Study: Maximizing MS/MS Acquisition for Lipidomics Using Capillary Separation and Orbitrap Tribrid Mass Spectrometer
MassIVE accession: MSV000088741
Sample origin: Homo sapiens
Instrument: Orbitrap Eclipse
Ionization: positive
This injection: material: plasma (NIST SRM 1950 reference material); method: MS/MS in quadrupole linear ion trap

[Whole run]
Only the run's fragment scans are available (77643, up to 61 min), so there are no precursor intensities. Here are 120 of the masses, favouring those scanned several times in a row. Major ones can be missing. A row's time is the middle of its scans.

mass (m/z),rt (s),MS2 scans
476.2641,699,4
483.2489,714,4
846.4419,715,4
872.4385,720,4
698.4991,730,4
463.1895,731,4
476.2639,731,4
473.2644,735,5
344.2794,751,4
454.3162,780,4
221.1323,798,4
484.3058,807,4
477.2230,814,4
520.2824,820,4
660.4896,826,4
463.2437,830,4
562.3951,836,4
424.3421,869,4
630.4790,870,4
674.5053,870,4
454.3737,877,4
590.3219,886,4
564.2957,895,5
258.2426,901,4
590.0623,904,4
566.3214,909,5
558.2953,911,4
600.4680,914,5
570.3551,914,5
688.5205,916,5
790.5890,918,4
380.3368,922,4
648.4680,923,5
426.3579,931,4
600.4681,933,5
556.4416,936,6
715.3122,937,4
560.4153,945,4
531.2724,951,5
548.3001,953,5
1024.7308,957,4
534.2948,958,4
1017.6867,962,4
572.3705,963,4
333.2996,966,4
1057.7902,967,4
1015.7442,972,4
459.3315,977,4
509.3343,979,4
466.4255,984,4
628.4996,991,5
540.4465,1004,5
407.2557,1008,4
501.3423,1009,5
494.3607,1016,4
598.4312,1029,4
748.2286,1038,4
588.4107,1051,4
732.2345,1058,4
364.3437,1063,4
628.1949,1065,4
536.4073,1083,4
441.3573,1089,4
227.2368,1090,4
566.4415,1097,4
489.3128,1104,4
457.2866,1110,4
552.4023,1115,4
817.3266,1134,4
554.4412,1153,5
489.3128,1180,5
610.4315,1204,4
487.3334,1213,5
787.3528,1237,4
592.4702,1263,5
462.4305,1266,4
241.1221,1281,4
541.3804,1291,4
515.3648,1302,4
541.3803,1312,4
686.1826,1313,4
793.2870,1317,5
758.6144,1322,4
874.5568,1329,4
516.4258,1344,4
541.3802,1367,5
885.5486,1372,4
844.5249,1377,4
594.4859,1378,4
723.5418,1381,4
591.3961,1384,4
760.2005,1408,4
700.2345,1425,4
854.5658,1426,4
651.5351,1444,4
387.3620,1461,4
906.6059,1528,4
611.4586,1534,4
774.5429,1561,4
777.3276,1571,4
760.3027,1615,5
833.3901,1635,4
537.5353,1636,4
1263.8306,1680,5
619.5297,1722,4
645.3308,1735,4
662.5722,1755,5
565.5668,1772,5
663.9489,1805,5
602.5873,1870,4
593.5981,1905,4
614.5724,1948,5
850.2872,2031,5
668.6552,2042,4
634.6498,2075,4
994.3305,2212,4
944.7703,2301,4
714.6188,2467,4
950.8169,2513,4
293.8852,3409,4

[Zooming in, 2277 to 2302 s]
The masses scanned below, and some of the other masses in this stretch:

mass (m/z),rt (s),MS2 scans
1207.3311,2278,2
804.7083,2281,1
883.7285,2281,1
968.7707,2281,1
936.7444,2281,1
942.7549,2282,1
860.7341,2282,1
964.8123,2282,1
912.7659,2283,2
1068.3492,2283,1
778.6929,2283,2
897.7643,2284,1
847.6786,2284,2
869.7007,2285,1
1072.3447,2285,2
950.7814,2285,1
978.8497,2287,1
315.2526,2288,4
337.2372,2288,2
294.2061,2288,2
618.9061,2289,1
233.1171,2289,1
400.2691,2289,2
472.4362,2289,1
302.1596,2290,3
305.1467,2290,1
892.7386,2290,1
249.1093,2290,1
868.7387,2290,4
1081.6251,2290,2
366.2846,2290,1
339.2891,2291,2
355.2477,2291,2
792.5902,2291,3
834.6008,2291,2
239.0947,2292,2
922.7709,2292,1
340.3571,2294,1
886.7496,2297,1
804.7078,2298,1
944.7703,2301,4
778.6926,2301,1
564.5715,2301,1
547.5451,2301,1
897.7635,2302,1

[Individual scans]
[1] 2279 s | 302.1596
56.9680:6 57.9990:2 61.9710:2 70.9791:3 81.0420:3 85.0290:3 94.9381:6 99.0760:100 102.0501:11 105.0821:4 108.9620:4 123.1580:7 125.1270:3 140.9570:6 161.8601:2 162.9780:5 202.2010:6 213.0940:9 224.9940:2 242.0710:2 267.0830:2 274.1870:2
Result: The ion is C14H24NO6+. This scan alone may not settle the call. Much of the strong signal is not assigned to this ion.

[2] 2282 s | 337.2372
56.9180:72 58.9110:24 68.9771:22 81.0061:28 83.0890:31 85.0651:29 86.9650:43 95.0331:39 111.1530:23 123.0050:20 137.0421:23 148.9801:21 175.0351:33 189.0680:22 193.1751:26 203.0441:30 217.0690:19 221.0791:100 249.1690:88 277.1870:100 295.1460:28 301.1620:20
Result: Tentative composition C20H33O4+. Much of the strong signal is not assigned to this ion.

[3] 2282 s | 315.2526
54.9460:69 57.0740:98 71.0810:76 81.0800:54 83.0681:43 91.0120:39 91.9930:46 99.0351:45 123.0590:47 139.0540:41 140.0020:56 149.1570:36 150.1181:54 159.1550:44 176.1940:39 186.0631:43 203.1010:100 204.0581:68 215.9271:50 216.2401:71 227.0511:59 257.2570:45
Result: The ion is C18H35O4+. This scan alone may not settle the call. Much of the strong signal is not assigned to this ion.

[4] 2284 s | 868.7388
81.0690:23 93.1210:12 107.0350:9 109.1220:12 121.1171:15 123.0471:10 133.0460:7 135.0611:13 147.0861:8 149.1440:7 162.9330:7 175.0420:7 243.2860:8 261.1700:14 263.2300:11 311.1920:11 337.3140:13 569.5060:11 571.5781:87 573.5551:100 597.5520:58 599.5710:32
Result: Tentative composition C55H98NO6+.

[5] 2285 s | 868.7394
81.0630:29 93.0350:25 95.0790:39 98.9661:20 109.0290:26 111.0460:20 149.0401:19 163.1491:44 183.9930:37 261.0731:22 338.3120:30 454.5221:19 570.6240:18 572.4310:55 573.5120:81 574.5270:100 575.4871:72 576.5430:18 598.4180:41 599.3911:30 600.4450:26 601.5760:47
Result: Tentative composition C55H98NO6+.

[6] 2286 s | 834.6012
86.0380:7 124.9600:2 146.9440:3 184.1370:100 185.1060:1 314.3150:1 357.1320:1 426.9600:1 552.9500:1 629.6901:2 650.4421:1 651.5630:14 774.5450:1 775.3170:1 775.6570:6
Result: Tentative composition C48H85NO8P+.

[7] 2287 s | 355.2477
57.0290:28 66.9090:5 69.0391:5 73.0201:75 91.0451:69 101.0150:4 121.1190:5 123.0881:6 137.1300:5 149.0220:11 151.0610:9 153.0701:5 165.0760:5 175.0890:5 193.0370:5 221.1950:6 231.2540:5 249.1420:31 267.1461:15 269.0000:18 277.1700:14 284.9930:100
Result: Reads as siloxane background ion. This scan alone may not settle the call.

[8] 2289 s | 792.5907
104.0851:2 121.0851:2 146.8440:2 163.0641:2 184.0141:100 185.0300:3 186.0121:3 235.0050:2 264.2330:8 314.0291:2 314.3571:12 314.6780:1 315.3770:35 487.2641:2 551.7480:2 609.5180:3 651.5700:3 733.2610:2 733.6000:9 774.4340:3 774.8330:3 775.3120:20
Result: Tentatively the lipid PC 38:4 (C46H84NO8P, [M+H-H2O]+).

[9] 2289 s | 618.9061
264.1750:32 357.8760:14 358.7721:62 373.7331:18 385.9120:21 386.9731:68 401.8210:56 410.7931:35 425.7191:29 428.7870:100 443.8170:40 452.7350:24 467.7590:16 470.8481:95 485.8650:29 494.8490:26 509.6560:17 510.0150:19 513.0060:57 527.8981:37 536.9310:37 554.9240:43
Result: Reads as inorganic or metal-containing ion.

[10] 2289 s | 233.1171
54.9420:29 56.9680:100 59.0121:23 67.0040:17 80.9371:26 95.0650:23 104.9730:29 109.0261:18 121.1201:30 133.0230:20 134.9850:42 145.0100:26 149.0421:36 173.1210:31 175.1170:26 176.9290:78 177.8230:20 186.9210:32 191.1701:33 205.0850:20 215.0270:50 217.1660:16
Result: Losses from the precursor: C2H4 to 205.0850. No confident formula. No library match.

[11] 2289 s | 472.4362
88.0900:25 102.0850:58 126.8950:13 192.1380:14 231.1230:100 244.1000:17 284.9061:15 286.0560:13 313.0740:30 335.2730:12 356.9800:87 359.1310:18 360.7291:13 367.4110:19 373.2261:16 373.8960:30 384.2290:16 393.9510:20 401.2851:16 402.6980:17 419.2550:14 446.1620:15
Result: Tentative composition C28H58NO4+. This scan alone may not settle the call. Much of the strong signal is not assigned to this ion.

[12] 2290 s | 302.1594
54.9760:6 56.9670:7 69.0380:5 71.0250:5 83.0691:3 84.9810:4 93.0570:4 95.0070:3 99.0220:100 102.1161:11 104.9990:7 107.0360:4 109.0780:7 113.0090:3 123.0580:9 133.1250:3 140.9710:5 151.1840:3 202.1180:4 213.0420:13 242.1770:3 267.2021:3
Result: Ion C14H24NO6+, likely [M+NH4]+ of C14H20O6; structure open. This scan alone may not settle the call.

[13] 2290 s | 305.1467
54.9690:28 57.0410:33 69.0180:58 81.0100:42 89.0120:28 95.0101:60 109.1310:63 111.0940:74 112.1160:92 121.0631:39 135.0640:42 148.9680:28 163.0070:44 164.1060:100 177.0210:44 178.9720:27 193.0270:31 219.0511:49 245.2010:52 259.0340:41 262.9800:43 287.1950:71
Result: Tentative composition C14H22N2NaO4+. Another ion of the same compound would help confirm this. Much of the strong signal is not assigned to this ion.

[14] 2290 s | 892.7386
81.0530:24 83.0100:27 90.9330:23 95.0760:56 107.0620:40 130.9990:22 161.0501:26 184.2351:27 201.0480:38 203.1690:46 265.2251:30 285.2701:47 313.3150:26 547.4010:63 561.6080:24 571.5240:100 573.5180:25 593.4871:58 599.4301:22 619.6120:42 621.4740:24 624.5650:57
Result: Tentative composition C57H98NO6+. Much of the strong signal is not assigned to this ion.

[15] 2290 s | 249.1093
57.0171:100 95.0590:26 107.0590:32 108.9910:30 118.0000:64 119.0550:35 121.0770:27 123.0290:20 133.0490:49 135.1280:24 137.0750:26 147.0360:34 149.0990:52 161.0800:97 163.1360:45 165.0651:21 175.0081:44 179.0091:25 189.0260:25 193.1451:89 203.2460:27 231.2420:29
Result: The ion is C12H18NaO4+. Another ion of the same compound would help confirm this. Much of the strong signal is not assigned to this ion.

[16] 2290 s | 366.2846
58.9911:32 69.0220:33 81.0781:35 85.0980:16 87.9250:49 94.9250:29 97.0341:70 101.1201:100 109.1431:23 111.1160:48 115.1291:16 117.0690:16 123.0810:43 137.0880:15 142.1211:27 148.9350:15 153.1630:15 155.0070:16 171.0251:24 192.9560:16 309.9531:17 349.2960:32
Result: No confident formula. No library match.

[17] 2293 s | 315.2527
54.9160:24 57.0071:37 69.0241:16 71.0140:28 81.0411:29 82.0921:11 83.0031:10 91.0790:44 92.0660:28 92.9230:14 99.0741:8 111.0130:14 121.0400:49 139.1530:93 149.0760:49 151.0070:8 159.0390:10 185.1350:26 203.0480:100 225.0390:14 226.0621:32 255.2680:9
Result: The ion is C18H35O4+. This scan alone may not settle the call. Much of the strong signal is not assigned to this ion.

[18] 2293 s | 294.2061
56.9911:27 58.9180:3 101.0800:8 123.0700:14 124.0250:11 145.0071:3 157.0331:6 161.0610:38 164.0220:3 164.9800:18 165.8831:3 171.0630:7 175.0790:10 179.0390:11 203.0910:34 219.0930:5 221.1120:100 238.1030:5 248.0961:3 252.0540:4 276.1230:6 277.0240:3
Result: Tentative composition C17H28NO3+. Much of the strong signal is not assigned to this ion.

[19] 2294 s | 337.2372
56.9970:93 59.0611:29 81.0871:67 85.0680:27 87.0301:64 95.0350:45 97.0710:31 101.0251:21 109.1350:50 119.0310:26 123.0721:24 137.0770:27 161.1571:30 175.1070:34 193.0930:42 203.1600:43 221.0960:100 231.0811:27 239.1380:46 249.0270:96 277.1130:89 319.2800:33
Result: Tentative composition C20H33O4+. Possibly formed in the source. Much of the strong signal is not assigned to this ion.

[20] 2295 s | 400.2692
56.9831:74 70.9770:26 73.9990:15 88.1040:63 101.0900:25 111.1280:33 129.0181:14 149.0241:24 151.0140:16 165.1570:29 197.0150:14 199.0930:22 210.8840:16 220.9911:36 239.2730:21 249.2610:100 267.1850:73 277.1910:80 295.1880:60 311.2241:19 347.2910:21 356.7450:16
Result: Tentative composition C21H38NO6+. This scan alone may not settle the call. Much of the strong signal is not assigned to this ion.

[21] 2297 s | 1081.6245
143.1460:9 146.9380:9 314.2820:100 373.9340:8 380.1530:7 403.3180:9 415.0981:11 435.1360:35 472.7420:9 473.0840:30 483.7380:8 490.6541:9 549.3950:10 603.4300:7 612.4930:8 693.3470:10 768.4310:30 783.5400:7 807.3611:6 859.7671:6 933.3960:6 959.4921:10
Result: Tentative composition C64H89O14+.

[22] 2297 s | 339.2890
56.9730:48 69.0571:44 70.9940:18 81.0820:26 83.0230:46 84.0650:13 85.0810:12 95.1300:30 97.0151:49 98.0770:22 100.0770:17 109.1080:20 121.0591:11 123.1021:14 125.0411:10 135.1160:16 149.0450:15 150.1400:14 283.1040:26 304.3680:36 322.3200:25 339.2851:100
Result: No confident formula. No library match.

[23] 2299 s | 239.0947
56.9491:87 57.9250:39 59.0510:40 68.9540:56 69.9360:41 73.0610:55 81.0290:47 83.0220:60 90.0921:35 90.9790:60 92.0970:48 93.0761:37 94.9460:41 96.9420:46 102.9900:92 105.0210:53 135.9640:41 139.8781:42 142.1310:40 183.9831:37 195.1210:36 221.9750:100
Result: No confident formula. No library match.

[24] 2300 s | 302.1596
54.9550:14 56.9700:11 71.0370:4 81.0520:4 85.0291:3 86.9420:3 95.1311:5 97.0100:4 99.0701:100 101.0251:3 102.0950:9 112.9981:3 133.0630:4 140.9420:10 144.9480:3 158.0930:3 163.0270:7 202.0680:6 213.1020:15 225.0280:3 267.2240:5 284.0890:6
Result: Tentative composition C14H24NO6+. This scan alone may not settle the call. Much of the strong signal is not assigned to this ion.

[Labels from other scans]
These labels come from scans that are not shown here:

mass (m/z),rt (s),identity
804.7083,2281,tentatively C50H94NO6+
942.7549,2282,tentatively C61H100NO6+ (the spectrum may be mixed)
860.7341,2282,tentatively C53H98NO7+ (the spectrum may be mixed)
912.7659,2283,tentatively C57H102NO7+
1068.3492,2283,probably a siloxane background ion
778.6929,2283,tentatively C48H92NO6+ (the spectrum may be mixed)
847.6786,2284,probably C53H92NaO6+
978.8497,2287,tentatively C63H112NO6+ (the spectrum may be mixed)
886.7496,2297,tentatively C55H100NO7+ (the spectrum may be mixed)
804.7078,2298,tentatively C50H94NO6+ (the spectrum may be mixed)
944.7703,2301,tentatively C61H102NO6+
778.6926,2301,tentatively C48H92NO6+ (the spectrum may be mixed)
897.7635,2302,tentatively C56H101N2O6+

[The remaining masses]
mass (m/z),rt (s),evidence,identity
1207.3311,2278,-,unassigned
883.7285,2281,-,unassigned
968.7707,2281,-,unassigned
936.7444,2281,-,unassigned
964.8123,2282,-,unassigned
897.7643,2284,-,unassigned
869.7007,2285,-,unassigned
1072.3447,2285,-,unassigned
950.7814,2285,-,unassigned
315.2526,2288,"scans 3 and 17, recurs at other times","probably C18H35O4+ (the spectrum may be mixed) (perhaps background, or a peak's tail)"
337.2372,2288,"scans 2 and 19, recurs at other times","tentatively C20H33O4+ (the spectrum may be mixed) (perhaps background, or a peak's tail)"
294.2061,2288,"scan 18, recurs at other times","tentatively C17H28NO3+ (the spectrum may be mixed) (perhaps background, or a peak's tail)"
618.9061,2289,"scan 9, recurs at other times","probably an inorganic or metal-containing ion (perhaps background, or a peak's tail)"
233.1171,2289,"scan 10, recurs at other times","unassigned (perhaps background, or a peak's tail)"
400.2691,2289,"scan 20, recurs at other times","tentatively C21H38NO6+ (the spectrum may be mixed) (perhaps background, or a peak's tail)"
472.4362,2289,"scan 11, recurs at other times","tentatively C28H58NO4+ (the spectrum may be mixed) (perhaps background, or a peak's tail)"
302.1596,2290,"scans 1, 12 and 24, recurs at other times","probably C14H20O6 [M+NH4]+ (perhaps background, or a peak's tail)"
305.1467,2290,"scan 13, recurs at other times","tentatively C14H22N2NaO4+ (the spectrum may be mixed) (perhaps background, or a peak's tail)"
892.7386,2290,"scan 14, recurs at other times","tentatively C57H98NO6+ (the spectrum may be mixed) (perhaps background, or a peak's tail)"
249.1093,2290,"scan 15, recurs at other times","probably C12H18NaO4+ (the spectrum may be mixed) (perhaps background, or a peak's tail)"
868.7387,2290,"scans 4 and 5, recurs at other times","tentatively C55H98NO6+ (perhaps background, or a peak's tail)"
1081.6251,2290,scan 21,tentatively C64H89O14+
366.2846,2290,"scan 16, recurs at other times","unassigned (perhaps background, or a peak's tail)"
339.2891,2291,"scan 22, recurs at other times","unassigned (perhaps background, or a peak's tail)"
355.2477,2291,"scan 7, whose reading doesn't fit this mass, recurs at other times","unassigned (perhaps background, or a peak's tail)"
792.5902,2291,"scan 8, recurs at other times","tentatively PC 38:4, C46H84NO8P [M+H-H2O]+ (perhaps background, or a peak's tail)"
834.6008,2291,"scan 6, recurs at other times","tentatively C48H85NO8P+ (perhaps background, or a peak's tail)"
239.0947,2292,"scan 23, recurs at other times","unassigned (perhaps background, or a peak's tail)"
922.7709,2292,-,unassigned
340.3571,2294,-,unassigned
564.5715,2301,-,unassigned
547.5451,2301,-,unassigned